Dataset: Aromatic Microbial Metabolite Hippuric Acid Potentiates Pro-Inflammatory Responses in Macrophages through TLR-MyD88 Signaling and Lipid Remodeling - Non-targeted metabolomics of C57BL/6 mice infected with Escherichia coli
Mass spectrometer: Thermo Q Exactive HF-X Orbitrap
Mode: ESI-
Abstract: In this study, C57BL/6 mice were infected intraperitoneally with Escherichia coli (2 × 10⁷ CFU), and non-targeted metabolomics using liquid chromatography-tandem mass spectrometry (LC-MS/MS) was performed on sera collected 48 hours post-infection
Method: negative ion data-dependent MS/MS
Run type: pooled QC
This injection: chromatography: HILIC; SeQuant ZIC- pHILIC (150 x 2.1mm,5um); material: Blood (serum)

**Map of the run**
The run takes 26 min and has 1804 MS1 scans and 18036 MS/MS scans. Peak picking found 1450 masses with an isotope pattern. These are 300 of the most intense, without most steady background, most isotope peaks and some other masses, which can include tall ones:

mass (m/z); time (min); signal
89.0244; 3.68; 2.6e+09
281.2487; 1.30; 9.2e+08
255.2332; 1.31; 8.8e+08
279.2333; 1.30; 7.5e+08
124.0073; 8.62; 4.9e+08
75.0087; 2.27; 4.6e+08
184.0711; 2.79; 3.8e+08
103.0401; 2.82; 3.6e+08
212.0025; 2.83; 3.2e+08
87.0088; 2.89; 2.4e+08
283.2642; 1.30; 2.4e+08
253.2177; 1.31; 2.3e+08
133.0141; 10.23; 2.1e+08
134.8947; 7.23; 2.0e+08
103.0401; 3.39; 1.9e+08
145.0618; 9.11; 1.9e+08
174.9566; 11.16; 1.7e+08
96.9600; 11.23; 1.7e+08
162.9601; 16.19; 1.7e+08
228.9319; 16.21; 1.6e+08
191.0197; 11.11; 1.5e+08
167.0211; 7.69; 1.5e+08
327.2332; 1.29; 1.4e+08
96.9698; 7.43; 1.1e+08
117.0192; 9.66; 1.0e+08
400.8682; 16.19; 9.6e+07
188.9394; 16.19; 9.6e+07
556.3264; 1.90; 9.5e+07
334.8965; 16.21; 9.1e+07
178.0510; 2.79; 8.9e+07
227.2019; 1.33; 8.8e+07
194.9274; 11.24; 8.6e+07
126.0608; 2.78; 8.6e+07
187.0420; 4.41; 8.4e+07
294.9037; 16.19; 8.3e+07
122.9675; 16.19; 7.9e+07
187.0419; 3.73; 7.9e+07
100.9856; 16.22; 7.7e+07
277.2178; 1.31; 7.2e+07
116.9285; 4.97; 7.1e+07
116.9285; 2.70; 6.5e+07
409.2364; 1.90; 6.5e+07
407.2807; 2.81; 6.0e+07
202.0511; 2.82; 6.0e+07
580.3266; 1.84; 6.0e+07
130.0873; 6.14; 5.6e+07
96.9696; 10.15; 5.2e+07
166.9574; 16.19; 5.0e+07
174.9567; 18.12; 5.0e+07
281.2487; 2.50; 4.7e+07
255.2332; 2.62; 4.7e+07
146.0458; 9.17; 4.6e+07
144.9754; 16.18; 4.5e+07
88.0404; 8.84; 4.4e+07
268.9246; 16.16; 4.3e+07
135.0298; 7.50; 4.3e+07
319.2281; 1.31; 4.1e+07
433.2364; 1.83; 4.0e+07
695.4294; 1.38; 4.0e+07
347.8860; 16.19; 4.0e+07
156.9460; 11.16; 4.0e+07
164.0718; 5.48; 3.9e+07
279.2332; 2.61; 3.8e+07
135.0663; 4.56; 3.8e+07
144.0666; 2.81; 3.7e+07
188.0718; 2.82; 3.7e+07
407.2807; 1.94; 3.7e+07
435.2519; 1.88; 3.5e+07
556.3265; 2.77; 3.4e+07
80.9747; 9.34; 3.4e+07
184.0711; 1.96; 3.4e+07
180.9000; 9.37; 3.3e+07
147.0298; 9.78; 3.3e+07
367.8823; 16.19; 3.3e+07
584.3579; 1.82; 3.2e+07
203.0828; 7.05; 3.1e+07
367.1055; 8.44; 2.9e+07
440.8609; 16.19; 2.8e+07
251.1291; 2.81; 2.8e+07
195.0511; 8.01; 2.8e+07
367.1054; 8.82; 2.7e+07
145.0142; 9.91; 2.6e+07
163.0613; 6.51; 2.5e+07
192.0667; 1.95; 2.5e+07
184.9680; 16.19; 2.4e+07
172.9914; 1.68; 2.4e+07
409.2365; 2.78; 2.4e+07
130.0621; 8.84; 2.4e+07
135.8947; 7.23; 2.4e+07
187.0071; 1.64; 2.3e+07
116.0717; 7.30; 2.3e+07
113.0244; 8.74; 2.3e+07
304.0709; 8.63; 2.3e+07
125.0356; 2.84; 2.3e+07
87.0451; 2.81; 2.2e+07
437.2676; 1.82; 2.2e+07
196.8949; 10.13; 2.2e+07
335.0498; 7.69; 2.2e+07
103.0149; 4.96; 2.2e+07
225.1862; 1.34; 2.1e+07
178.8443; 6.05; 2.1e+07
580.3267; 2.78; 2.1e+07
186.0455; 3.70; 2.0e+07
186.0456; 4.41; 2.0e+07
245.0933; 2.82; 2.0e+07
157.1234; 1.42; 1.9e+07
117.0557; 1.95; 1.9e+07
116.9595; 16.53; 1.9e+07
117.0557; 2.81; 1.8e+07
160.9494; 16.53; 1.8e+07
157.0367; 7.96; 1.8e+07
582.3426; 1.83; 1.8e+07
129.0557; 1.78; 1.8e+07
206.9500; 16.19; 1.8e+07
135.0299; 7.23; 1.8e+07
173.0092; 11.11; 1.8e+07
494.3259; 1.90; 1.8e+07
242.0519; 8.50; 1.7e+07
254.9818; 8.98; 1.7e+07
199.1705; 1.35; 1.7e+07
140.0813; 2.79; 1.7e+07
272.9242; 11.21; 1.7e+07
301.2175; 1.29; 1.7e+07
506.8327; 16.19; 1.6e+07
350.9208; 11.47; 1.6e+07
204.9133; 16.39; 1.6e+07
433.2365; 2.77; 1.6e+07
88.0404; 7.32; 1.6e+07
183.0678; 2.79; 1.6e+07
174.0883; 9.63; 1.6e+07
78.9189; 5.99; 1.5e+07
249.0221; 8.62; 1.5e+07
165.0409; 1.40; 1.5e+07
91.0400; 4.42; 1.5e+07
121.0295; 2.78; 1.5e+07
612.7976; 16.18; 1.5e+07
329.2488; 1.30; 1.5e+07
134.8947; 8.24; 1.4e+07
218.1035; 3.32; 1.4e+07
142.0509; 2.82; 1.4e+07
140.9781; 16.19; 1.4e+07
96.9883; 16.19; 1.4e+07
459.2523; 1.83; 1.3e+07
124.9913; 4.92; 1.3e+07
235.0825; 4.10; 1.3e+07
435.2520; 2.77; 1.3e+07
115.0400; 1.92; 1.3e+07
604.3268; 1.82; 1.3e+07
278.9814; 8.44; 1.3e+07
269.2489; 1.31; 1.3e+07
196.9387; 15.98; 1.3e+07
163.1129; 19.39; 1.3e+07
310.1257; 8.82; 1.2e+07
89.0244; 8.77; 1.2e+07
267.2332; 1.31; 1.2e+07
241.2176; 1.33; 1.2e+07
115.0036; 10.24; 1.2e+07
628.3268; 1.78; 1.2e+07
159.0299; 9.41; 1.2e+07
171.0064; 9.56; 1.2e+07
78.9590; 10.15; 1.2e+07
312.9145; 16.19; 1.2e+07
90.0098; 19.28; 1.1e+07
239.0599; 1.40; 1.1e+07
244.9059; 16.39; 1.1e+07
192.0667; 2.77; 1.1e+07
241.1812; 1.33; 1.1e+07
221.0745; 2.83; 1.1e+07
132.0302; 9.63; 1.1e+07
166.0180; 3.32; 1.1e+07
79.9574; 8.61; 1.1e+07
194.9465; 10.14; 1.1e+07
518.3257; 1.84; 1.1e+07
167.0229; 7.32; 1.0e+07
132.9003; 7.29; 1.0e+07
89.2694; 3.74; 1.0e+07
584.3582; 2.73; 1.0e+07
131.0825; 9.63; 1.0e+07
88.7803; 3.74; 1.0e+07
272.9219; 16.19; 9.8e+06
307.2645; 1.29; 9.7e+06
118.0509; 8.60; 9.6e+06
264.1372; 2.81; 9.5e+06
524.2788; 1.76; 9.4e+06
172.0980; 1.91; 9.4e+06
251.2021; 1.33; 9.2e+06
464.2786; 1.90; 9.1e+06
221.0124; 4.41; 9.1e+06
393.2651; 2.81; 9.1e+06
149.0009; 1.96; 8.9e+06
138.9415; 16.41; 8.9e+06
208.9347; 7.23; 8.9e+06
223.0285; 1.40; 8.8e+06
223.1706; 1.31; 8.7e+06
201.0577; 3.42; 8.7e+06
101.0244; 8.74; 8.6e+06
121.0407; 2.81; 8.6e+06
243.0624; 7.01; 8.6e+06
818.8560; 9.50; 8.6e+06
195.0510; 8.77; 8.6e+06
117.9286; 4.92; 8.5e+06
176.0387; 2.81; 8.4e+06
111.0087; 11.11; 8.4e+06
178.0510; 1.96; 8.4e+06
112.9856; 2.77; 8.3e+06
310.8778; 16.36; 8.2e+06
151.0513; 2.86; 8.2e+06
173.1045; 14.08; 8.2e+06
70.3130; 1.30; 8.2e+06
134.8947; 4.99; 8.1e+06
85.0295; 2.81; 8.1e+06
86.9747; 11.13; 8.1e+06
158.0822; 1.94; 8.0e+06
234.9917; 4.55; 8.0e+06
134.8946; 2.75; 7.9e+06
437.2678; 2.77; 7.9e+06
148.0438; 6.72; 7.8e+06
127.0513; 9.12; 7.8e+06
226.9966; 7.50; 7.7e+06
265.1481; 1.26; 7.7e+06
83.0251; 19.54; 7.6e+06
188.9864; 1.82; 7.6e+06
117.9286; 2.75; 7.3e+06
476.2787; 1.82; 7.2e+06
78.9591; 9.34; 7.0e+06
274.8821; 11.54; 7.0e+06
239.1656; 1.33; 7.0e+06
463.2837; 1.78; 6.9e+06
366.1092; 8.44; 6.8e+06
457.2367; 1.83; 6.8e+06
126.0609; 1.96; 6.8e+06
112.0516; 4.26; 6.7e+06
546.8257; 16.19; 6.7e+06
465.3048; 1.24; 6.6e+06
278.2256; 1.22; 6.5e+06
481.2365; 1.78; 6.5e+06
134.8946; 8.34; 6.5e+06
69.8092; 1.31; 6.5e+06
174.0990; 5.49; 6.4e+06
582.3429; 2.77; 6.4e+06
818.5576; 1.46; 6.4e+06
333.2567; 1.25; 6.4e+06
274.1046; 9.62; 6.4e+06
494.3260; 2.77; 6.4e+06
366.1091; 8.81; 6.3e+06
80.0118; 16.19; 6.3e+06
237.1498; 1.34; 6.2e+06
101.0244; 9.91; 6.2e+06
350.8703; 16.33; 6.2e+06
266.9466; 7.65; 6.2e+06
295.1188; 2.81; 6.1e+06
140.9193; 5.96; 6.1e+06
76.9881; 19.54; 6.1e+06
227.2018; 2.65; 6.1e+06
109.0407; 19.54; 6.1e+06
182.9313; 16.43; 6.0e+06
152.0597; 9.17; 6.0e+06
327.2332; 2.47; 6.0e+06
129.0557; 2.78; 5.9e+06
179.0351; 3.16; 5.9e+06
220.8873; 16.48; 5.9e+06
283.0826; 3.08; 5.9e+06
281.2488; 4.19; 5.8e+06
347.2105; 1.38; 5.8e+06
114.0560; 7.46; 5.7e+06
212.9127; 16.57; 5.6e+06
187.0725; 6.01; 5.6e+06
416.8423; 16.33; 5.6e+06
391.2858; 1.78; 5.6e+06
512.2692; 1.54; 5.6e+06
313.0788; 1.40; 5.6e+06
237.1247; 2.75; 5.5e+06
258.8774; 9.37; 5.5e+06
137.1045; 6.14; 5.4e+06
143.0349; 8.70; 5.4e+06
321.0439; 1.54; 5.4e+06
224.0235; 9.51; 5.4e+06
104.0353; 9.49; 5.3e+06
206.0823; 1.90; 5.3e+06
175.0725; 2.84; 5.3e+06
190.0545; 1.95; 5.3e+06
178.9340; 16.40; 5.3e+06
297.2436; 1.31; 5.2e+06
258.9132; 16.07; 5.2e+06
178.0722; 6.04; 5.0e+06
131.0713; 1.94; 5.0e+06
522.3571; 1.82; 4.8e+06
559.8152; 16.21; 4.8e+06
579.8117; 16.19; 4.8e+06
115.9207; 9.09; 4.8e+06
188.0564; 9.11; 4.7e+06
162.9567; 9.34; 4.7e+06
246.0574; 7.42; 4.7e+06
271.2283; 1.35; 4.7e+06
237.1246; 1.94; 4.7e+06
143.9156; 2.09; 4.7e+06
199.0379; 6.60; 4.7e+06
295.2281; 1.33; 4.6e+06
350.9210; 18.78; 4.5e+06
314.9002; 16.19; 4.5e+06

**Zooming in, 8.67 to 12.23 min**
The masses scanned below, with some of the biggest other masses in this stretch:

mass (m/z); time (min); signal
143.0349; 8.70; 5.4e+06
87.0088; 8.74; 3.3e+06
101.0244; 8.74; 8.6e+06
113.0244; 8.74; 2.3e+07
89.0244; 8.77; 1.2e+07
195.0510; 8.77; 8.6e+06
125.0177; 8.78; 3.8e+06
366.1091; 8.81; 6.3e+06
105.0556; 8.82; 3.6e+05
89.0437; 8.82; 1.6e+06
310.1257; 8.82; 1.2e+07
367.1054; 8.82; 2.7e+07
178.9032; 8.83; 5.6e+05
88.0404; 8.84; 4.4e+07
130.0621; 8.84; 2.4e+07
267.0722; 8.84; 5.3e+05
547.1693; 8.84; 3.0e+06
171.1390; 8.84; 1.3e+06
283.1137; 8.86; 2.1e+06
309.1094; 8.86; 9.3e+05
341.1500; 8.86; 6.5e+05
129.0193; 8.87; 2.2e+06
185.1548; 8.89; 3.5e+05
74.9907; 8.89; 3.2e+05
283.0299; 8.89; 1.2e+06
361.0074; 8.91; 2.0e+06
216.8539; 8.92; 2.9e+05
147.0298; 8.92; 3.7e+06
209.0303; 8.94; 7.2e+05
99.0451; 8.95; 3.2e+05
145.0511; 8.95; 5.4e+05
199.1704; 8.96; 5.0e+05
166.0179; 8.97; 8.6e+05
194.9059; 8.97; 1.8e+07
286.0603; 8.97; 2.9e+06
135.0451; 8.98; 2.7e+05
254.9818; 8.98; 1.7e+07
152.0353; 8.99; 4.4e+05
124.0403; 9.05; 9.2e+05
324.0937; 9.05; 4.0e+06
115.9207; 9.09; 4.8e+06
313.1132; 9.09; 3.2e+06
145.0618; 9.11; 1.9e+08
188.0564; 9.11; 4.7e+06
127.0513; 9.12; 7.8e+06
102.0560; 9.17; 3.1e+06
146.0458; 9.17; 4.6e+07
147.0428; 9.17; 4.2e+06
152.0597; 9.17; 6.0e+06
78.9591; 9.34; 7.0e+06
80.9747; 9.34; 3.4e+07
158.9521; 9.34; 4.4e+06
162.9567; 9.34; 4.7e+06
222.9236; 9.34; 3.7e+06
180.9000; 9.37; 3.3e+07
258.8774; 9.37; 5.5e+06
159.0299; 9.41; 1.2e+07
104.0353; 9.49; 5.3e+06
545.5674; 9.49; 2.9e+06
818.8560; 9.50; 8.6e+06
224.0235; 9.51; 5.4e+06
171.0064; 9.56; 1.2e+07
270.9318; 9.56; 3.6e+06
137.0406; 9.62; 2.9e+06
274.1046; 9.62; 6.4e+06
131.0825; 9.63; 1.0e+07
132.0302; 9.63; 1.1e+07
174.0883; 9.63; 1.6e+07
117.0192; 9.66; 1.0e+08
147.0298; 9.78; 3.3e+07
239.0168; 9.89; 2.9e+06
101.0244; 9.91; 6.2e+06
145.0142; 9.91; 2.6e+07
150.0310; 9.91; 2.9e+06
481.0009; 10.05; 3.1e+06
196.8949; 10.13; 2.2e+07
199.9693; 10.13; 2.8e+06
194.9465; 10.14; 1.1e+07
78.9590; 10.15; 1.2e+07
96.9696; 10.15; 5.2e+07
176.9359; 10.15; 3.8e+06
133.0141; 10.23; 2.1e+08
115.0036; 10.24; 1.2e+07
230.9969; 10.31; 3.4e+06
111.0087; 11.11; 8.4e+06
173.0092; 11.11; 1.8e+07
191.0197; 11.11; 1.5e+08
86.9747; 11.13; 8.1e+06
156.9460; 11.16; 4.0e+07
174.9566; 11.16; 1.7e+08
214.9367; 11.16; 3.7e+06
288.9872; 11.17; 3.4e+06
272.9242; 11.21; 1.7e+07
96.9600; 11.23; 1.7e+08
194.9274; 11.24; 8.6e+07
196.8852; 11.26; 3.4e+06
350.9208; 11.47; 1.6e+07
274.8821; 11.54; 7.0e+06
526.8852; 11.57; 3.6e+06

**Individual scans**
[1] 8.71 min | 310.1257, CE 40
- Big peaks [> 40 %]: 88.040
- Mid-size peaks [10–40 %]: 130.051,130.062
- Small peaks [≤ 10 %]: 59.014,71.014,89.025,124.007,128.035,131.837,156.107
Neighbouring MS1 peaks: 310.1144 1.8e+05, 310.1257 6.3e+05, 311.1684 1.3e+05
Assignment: Mass differences fit C6H12O6 to 130.062. Ranked ion formulas (unconfirmed): C10H20N3O8- 0.88. Assuming C10H20N3O8-: fragments: 130.062 C4H8N3O2-, 130.051 C5H8NO3-, 89.025 C3H5O3-, 88.040 C3H6NO2-, 59.014 C2H3O2-.

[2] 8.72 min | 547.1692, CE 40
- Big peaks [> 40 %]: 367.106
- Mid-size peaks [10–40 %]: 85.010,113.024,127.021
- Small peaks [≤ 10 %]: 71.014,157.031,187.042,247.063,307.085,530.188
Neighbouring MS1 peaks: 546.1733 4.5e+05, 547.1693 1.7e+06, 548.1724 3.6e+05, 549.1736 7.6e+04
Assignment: Mass differences fit C6H12O6 to 367.106.

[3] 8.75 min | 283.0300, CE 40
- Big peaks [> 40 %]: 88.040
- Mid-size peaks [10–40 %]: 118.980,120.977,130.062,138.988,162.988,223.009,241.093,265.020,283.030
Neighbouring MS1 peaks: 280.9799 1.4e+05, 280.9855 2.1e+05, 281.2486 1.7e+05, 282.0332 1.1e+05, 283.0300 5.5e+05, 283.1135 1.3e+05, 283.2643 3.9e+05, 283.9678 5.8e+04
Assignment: Mass differences fit H2O to 265.020, C2H4O2 to 223.009, C6H10O5 to 120.977.

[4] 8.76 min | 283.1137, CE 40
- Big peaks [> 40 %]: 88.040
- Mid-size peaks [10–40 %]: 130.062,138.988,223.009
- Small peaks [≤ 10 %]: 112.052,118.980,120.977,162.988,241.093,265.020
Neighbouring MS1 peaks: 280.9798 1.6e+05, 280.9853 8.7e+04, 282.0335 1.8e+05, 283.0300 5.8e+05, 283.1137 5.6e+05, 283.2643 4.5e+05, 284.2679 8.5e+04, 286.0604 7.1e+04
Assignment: Unassigned. The spectrum may be mixed.

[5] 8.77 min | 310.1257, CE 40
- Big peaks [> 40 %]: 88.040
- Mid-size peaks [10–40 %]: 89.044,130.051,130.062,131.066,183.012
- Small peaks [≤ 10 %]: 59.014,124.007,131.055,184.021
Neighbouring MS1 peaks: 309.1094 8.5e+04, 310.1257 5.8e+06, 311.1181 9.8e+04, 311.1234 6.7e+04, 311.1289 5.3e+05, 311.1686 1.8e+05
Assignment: Mass differences fit C6H12O6 to 130.062.

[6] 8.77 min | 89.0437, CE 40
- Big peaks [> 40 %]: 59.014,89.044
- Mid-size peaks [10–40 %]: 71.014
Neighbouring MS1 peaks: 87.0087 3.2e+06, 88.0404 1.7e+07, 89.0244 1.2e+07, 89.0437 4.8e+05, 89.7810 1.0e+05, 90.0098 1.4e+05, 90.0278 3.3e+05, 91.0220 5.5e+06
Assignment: Best ion formula, uncertain: C3H6NO2-. The selected precursor is its M+1 isotope peak. (p = 0.62) The spectrum may be mixed.

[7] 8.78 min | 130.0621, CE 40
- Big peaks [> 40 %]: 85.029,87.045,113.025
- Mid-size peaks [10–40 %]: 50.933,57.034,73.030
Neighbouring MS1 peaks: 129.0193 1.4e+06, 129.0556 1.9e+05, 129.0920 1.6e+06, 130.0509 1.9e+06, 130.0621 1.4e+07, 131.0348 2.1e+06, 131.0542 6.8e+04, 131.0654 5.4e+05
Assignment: Best ion formula, uncertain: C4H8N3O2-.

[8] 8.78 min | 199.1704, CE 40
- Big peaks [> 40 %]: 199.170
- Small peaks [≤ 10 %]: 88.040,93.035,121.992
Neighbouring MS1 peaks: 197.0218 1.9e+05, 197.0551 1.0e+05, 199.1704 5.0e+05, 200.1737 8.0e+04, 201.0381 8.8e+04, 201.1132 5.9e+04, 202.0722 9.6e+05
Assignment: Best ion formula, uncertain: C12H23O2-.

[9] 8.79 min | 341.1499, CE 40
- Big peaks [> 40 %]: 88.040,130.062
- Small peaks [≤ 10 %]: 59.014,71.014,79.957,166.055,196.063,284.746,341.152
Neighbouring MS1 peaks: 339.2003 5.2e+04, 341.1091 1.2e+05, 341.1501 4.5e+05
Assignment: Unassigned.

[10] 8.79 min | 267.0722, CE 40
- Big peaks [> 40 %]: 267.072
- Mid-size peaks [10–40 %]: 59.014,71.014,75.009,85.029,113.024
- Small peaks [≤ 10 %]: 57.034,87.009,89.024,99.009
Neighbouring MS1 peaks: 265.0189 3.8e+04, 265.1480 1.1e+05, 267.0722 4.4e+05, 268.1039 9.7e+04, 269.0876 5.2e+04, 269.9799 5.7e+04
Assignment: Likely formula C9H16O9 ([M-H]-, ion C9H15O9-). (p = 0.97).
Chance of each structure for C9H16O9 [M-H]-:
O=C(O)C1OC(OCC(O)CO)C(O)C(O)C1O (in silico) 6%
O=C(O)C1OC(C(O)C(O)CO)C(O)C(O)C1O 5%
O=C(O)C1OC(OC(CO)CO)C(O)C(O)C1O (in silico) 4%
something else 85%
Peak formulas, by exact mass:
267.072 C9H15O9- precursor
113.024 C5H5O3-
99.009 C4H3O3-
89.024 C3H5O3-
87.009 C3H3O3-
85.029 C4H5O2-
75.009 C2H3O3-
71.014 C3H3O2-
59.014 C2H3O2-
57.034 C3H5O-

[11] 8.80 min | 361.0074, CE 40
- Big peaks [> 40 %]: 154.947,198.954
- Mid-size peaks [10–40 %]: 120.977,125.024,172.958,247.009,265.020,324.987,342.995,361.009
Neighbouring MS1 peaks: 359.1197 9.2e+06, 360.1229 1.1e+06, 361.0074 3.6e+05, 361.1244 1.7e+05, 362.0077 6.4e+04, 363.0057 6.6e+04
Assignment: Likely inorganic or metal-containing ion. (p = 0.80)

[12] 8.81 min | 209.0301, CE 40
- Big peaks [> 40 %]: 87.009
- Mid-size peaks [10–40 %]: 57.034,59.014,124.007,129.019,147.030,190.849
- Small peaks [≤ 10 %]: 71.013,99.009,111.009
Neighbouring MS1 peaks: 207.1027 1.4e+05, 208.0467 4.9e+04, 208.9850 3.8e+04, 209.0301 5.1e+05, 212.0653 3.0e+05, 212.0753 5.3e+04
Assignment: [M-H]- of C6H10O8; a weak lead is Mucic acid, O=C(O)C(O)C(O)C(O)C(O)C(=O)O or something close to it. (p = 0.58).
Chance of each structure for C6H10O8 [M-H]-:
Mucic acid, O=C(O)C(O)C(O)C(O)C(O)C(=O)O 48%
2-hydroxy-2-(1,2,3-trihydroxypropyl)propanedioic acid, O=C(O)C(O)(C(=O)O)C(O)C(O)CO 5%
something else 47%
Peak formulas, by exact mass:
147.030 C5H7O5-
129.019 C5H5O4-
111.009 C5H3O3-
99.009 C4H3O3-
87.009 C3H3O3-
71.013 C3H3O2-
59.014 C2H3O2-
57.034 C3H5O-

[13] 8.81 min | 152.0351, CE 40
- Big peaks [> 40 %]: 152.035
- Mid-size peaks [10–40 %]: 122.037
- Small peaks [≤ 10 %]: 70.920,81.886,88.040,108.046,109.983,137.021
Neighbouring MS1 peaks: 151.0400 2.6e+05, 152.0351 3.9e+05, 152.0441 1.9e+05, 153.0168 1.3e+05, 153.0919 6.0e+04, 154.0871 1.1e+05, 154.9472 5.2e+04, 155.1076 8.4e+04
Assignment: Likely formula C7H7NO3 ([M-H]-, ion C7H6NO3-).

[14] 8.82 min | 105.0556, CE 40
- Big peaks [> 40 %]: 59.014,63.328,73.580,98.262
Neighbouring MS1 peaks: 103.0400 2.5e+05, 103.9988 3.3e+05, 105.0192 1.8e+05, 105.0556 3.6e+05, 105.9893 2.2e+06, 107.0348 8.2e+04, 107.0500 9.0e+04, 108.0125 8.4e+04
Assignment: Best ion formula, uncertain: C4H9O3-. This ion alone may not settle the call. Some main peaks are unassigned, so the spectrum may be mixed.

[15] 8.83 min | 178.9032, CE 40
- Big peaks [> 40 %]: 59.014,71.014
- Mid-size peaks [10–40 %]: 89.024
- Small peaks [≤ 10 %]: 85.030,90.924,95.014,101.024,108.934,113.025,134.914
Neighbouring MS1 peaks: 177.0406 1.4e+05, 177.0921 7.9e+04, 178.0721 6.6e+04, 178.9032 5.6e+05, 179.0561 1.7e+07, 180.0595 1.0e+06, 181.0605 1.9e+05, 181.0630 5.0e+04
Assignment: Likely inorganic or metal-containing ion. A better scan would help confirm this. (p = 0.78) The spectrum may be mixed.

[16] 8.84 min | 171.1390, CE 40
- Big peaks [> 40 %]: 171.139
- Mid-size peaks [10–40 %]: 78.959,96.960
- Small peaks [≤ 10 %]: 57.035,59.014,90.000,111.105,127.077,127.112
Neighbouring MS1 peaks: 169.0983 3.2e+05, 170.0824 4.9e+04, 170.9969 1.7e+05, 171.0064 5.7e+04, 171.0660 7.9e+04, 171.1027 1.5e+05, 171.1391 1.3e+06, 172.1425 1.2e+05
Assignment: Likely formula C10H20O2 ([M-H]-, ion C10H19O2-).

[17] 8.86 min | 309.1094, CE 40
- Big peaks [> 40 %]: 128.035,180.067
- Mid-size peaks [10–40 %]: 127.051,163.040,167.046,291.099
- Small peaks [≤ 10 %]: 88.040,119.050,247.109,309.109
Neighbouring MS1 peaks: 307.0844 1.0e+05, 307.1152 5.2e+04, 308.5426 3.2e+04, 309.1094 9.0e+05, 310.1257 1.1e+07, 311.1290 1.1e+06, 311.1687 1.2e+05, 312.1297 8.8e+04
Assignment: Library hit: Glutamyltyrosine; C14H18N2O6; [M-H]-; NC(CCC(O)=NC(Cc1ccc(O)cc1)C(=O)O)C(=O)O. Compound class: Organic acids and derivatives > Carboxylic acids and derivatives.
Peak formulas, by exact mass:
309.109 C14H17N2O6- precursor
291.099 C14H15N2O5-
247.109 C13H15N2O3-
180.067 C9H10NO3-
167.046 C7H7N2O3-
163.040 C9H7O3- (piece *C(Cc1ccc(O)cc1)C(=O)O)
128.035 C5H6NO3-
127.051 C5H7N2O2-
119.050 C8H7O-

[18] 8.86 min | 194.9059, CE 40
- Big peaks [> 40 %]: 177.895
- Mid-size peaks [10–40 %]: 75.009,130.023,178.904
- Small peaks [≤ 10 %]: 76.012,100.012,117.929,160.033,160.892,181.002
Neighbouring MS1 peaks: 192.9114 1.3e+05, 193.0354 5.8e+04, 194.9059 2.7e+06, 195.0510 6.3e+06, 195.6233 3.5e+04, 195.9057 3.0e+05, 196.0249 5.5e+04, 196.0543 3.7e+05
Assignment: Likely inorganic or metal-containing ion. (p = 0.80) The spectrum may be mixed.

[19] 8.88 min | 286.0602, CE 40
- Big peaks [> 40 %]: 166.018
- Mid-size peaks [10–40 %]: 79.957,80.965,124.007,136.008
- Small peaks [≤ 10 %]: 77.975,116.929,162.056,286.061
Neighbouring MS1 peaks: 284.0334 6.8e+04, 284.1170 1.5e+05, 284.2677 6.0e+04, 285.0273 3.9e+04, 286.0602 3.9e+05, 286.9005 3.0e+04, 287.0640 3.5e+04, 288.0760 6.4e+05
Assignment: Likely formula C8H17NO8S ([M-H]-, ion C8H16NO8S-). (p = 0.74).
Chance of each structure for C8H17NO8S [M-H]-:
O=S(=O)(O)CCNC1OC(CO)C(O)C(O)C1O 11%
O=CC(NCCS(=O)(=O)O)C(O)C(O)C(O)CO (in silico) 6%
O=C(CNCCS(=O)(=O)O)C(O)C(O)C(O)CO 4%
something else 79%
Peak formulas, by exact mass:
286.061 C8H16NO8S- precursor
166.018 C4H8NO4S-
136.008 C3H6NO3S-
124.007 C2H6NO3S-
80.965 HO3S-

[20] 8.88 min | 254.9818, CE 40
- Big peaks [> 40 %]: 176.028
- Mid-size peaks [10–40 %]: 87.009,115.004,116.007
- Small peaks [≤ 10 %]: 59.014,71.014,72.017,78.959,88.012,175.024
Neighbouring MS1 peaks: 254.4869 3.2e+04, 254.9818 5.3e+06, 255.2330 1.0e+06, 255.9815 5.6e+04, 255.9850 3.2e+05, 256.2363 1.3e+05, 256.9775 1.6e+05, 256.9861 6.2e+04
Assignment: Best ion formula, uncertain: C6H7O9S-. Some main peaks are unassigned, so the spectrum may be mixed.

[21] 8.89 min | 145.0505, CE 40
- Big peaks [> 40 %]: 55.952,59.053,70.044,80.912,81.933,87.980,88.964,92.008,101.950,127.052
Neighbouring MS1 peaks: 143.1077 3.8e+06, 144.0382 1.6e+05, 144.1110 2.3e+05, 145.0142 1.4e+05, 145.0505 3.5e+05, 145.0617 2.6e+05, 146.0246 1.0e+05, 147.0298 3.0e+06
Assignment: Best ion formula, uncertain: C6H9O4-. A better scan would help confirm this. Some main peaks are unassigned, so the spectrum may be mixed. The spectrum may be mixed.

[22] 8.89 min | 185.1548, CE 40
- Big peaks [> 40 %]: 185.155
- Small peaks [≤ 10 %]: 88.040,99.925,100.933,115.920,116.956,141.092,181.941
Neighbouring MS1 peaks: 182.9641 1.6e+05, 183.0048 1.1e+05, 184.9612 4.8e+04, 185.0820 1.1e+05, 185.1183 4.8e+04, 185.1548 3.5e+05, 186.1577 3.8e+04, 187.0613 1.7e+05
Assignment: Best ion formula, uncertain: C11H21O2-.

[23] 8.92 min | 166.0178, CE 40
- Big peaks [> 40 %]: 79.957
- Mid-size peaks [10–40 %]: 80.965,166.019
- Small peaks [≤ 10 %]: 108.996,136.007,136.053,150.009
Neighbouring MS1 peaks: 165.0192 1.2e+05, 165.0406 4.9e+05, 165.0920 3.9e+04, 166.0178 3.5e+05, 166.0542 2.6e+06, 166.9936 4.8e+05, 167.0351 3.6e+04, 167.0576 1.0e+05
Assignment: Appears at about the same time as scan 19, whose fragments include this mass, so it may be a piece formed before the scan. Going by this scan only: Tentatively 2-(2-oxoethylamino)ethanesulfonic acid, O=CCNCCS(=O)(=O)O (C4H9NO4S, [M-H]-). (p = 0.59) Likely class: Organic sulfonic acids and derivatives. The spectrum may be mixed.
Chance of each structure for C4H9NO4S [M-H]-:
2-(2-oxoethylamino)ethanesulfonic acid, O=CCNCCS(=O)(=O)O 59%
3-amino-4-oxobutane-1-sulfonic acid, NC(C=O)CCS(=O)(=O)O 12%
something else 29%
Peak formulas, by exact mass:
166.019 C4H8NO4S- precursor
136.007 C3H6NO3S-
80.965 HO3S-

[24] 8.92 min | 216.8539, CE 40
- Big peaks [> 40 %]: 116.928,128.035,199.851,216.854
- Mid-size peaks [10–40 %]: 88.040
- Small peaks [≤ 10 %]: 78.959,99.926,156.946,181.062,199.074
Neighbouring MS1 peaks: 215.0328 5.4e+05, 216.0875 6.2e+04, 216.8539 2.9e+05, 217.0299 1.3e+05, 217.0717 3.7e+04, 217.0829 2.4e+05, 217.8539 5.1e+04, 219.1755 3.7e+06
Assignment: Likely inorganic or metal-containing ion. (p = 0.80) The spectrum may be mixed.

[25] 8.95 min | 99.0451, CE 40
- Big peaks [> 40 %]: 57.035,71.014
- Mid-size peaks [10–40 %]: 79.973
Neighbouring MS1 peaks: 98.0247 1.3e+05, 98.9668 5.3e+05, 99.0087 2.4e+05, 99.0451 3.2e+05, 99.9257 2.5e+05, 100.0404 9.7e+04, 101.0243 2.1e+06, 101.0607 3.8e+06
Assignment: Likely formula C5H8O2 ([M-H]-, ion C5H7O2-). (p = 0.92).
Chance of each structure for C5H8O2 [M-H]-:
Gamma-Valerolactone, CC1CCC(=O)O1 14%
something else 86%
Peak formulas, by exact mass:
71.014 C3H3O2-
57.035 C3H5O-

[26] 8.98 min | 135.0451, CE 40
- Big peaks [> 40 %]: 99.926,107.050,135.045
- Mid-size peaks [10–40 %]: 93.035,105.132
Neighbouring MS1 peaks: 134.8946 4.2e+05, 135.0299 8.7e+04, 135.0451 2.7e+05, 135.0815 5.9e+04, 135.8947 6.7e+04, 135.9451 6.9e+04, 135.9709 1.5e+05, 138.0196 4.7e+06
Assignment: Likely formula C8H8O2 ([M-H]-, ion C8H7O2-). (p = 0.96).
Chance of each structure for C8H8O2 [M-H]-:
Phenylacetic acid, O=C(O)Cc1ccccc1 48%
2'-Hydroxyacetophenone, CC(=O)c1ccccc1O 6%
something else 46%
Peak formulas, by exact mass:
135.045 C8H7O2- precursor
107.050 C7H7O-
93.035 C6H5O-

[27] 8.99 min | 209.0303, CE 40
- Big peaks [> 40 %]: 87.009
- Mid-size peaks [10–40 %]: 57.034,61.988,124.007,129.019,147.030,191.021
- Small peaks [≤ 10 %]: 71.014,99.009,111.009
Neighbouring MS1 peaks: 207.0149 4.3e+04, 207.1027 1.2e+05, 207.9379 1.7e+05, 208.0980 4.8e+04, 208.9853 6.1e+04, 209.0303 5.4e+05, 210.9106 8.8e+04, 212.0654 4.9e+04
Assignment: The ion is C6H9O8-. (p = 1.00).
Peak formulas, by exact mass:
147.030 C5H7O5-
129.019 C5H5O4-
111.009 C5H3O3-
99.009 C4H3O3-
87.009 C3H3O3-
71.014 C3H3O2-
57.034 C3H5O-

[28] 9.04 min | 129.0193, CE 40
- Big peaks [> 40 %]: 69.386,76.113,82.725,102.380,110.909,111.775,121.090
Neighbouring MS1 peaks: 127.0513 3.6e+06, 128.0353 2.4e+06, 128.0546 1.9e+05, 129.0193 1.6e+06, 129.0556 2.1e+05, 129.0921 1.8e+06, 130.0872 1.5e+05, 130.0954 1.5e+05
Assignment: The ion is C5H5O4-. A better scan would help confirm this. Some main peaks are unassigned, so the spectrum may be mixed. The spectrum may be mixed.

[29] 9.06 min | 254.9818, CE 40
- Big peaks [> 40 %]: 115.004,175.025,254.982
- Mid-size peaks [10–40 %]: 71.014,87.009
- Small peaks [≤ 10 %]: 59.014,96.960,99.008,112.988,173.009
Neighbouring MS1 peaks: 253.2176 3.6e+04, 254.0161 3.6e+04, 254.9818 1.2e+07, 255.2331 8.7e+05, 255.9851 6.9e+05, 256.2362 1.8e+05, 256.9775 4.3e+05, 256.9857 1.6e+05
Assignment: Likely formula C6H8O9S ([M-H]-, ion C6H7O9S-). (p = 0.99).
Chance of each structure for C6H8O9S [M-H]-:
ascorbic acid 2-sulfate, O=C1OC(C(O)CO)C(O)=C1OS(=O)(=O)O 17%
Ascorbic acid 3-sulfate, O=C1OC(C(O)CO)C(OS(=O)(=O)O)=C1O 13%
something else 70%
Peak formulas, by exact mass:
254.982 C6H7O9S- precursor
175.025 C6H7O6-
115.004 C4H3O4-
87.009 C3H3O3-
71.014 C3H3O2-
59.014 C2H3O2-

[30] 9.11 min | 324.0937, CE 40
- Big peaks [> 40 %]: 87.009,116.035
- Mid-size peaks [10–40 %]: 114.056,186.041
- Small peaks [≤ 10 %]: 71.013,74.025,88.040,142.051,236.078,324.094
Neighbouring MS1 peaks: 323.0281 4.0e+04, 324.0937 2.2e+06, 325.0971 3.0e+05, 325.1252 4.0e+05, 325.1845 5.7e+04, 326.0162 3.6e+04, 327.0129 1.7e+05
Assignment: [M-H]- of N-Glycolylneuraminic acid (C11H19NO10); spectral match. O=C(CO)NC1C(O)CC(O)(C(=O)O)OC1C(O)C(O)CO. Belongs to Organooxygen compounds.
Peak formulas, by exact mass:
324.094 C11H18NO10- precursor
236.078 C8H14NO7-
186.041 C7H8NO5-
116.035 C4H6NO3-
114.056 C5H8NO2-
87.009 C3H3O3-

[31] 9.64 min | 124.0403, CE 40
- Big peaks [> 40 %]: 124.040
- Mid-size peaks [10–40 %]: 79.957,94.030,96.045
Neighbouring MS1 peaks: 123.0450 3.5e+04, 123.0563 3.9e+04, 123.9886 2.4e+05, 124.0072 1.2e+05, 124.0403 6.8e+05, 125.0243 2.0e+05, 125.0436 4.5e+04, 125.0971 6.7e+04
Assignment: Likely formula C6H7NO2 ([M-H]-, ion C6H6NO2-). (p = 0.96).
Chance of each structure for C6H7NO2 [M-H]-:
5-(hydroxymethyl)-1H-pyrrole-2-carbaldehyde, O=Cc1ccc(CO)[nH]1 26%
4-(hydroxymethyl)-1H-pyrrole-2-carbaldehyde, O=Cc1cc(CO)c[nH]1 21%
3-(hydroxymethyl)-1H-pyrrole-2-carbaldehyde, O=Cc1[nH]ccc1CO 5%
something else 48%
Peak formulas, by exact mass:
124.040 C6H6NO2- precursor
96.045 C5H6NO-
94.030 C5H4NO-

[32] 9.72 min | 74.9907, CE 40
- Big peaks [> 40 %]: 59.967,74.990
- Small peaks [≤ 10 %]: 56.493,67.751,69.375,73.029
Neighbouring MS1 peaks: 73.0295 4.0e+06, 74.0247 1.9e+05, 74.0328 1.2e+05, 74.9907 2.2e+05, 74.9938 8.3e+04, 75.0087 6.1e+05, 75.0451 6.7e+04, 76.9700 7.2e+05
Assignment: Likely formula C2H4OS ([M-H]-, ion C2H3OS-). (p = 0.88) The spectrum may be mixed.
Chance of each structure for C2H4OS [M-H]-:
Thioacetic acid, CC(=O)S 43%
something else 57%

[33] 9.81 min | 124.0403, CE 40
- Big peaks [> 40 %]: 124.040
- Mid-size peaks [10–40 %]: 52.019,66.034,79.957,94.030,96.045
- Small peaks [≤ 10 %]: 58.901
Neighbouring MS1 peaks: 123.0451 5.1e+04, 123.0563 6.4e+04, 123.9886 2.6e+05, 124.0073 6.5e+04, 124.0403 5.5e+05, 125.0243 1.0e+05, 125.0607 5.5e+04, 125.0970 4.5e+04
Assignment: The ion is C6H6NO2-. May be an in-source fragment. (p = 1.00).
Peak formulas, by exact mass:
124.040 C6H6NO2- precursor
96.045 C5H6NO-
94.030 C5H4NO-
66.034 C4H4N-
52.019 C3H2N-

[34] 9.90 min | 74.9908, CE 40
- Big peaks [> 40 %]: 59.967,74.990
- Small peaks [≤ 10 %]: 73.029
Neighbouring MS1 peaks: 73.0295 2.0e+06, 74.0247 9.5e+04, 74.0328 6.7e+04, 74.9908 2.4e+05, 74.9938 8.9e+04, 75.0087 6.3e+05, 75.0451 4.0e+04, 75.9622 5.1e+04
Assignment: Likely formula C2H4OS ([M-H]-, ion C2H3OS-). (p = 0.88) The spectrum may be mixed.
Chance of each structure for C2H4OS [M-H]-:
Thioacetic acid, CC(=O)S 43%
something else 57%

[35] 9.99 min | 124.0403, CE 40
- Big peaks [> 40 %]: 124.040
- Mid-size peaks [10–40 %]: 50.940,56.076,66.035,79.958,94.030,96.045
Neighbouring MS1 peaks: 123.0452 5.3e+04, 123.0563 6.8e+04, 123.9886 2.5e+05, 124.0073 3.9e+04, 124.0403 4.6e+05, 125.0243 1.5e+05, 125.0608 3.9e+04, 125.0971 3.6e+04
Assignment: Likely formula C6H7NO2 ([M-H]-, ion C6H6NO2-). (p = 0.95).
Chance of each structure for C6H7NO2 [M-H]-:
5-(hydroxymethyl)-1H-pyrrole-2-carbaldehyde, O=Cc1ccc(CO)[nH]1 26%
4-(hydroxymethyl)-1H-pyrrole-2-carbaldehyde, O=Cc1cc(CO)c[nH]1 21%
3-(hydroxymethyl)-1H-pyrrole-2-carbaldehyde, O=Cc1[nH]ccc1CO 5%
something else 48%
Peak formulas, by exact mass:
124.040 C6H6NO2- precursor
96.045 C5H6NO-
94.030 C5H4NO-
66.035 C4H4N-

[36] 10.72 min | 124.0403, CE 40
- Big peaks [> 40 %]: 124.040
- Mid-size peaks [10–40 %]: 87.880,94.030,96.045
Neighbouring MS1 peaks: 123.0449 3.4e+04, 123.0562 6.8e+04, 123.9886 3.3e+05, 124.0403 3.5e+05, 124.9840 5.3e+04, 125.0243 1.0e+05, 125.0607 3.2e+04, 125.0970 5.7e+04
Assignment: Likely formula C6H7NO2 ([M-H]-, ion C6H6NO2-). (p = 0.87) The spectrum may be mixed.
Peak formulas, by exact mass:
124.040 C6H6NO2- precursor
96.045 C5H6NO-
94.030 C5H4NO-

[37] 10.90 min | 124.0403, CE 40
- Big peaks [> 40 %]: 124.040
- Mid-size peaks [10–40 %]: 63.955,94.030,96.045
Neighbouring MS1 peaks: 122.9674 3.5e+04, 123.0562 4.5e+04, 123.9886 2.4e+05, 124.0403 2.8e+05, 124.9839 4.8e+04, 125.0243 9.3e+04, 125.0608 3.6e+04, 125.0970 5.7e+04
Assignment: The ion is C6H6NO2-. (p = 0.93).
Peak formulas, by exact mass:
124.040 C6H6NO2- precursor
96.045 C5H6NO-
94.030 C5H4NO-

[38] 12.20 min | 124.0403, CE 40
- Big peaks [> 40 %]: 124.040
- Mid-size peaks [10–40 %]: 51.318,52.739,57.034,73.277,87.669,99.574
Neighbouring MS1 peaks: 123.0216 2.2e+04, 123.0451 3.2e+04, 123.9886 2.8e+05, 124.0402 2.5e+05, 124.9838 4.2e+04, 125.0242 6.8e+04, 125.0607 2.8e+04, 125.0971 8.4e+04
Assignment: The ion is C6H6NO2-. A better scan would help confirm this. The spectrum may be mixed.

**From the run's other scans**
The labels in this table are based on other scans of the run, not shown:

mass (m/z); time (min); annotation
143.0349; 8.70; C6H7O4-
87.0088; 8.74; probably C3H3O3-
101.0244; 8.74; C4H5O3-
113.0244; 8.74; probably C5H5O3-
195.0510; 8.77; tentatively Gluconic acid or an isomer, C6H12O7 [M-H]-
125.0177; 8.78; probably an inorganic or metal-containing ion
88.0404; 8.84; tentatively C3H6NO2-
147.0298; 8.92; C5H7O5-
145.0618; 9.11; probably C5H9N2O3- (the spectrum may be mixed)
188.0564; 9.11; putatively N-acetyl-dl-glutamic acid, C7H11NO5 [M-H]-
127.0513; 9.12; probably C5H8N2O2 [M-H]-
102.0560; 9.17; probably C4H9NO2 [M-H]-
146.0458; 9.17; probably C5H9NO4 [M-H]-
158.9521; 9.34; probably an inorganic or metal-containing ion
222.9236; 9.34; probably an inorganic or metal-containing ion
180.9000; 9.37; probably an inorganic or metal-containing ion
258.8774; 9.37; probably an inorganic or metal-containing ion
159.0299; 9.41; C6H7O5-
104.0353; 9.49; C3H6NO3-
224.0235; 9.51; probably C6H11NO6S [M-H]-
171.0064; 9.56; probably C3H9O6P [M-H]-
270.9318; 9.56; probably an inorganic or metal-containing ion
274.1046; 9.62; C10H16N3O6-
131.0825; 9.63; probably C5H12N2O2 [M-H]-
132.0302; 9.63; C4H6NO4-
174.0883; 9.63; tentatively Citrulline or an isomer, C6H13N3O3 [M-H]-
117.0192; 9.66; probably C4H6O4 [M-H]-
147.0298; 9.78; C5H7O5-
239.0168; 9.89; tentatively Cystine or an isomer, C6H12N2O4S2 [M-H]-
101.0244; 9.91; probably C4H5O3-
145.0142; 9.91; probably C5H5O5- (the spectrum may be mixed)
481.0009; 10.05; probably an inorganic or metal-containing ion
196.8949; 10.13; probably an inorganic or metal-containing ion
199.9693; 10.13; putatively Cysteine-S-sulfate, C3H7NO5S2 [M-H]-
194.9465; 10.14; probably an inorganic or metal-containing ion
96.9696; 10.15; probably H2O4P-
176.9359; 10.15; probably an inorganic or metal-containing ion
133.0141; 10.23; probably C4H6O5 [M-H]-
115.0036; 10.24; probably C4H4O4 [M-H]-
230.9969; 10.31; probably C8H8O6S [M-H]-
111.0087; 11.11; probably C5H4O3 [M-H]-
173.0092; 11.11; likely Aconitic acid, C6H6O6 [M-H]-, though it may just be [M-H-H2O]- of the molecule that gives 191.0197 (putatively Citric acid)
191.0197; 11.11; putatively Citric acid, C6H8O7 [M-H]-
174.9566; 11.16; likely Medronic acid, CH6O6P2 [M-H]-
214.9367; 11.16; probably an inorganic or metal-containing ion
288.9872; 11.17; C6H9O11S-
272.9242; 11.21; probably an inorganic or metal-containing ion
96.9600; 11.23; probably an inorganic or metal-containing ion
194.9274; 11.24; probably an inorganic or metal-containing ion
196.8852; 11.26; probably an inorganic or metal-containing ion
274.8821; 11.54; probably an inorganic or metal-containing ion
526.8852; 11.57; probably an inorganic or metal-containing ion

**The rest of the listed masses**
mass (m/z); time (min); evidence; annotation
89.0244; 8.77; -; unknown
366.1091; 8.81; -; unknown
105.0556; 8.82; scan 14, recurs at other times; tentatively C4H9O3- (the spectrum may be mixed) (perhaps background, or a peak's tail)
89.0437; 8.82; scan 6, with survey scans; probably an isotope peak of 88.0404
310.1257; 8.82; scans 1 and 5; unknown
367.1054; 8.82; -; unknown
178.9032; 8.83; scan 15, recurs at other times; probably an inorganic or metal-containing ion (perhaps background, or a peak's tail)
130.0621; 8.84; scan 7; tentatively C4H8N3O2-
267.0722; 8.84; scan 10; probably C9H16O9 [M-H]-
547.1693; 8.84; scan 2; unknown
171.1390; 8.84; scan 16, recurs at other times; probably C10H20O2 [M-H]- (perhaps background, or a peak's tail)
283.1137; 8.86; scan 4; unknown
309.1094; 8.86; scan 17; putatively Glutamyltyrosine, C14H18N2O6 [M-H]-
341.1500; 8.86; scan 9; unknown
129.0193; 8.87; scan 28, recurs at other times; probably C5H5O4- (the spectrum may be mixed) (perhaps background, or a peak's tail)
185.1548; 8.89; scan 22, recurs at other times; tentatively C11H21O2- (perhaps background, or a peak's tail)
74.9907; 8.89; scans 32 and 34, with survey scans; probably an isotope peak of 72.9931, and not the ion that its scan alone suggests
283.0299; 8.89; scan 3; unknown
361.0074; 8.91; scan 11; probably an inorganic or metal-containing ion
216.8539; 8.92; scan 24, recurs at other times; probably an inorganic or metal-containing ion (perhaps background, or a peak's tail)
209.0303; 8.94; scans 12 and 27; tentatively Mucic acid or an isomer, C6H10O8 [M-H]-
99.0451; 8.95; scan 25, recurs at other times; probably C5H8O2 [M-H]- (perhaps background, or a peak's tail)
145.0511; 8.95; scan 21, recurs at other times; tentatively C6H9O4- (the spectrum may be mixed) (perhaps background, or a peak's tail)
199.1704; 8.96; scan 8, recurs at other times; tentatively C12H23O2- (perhaps background, or a peak's tail)
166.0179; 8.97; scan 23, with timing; tentatively 2-(2-oxoethylamino)ethanesulfonic acid, C4H9NO4S [M-H]- (the spectrum may be mixed), though it may just be an in-source fragment of the molecule that gives 286.0603 (C8H17NO8S)
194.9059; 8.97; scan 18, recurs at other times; probably an inorganic or metal-containing ion (perhaps background, or a peak's tail)
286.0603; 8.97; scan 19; probably C8H17NO8S [M-H]-
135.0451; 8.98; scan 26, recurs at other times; probably C8H8O2 [M-H]- (perhaps background, or a peak's tail)
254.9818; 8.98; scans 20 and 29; probably C6H8O9S [M-H]-
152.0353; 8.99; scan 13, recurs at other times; probably C7H7NO3 [M-H]- (perhaps background, or a peak's tail)
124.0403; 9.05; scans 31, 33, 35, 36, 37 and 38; probably C6H7NO2 [M-H]-
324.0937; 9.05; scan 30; putatively N-Glycolylneuraminic acid, C11H19NO10 [M-H]-
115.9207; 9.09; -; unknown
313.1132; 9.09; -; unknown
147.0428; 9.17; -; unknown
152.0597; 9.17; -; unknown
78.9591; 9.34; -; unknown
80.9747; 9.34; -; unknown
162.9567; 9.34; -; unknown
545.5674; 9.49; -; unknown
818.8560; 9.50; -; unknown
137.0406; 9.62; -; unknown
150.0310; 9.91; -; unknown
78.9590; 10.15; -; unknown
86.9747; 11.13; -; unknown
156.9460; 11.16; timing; probably [M-H-H2O]- of the molecule that gives 174.9566 (likely Medronic acid)
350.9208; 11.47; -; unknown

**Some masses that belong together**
- At 11.16 min, 2 masses probably come from one molecule, likely Medronic acid (CH6O6P2): 174.9566 [M-H]- and 156.9460 [M-H-H2O]-.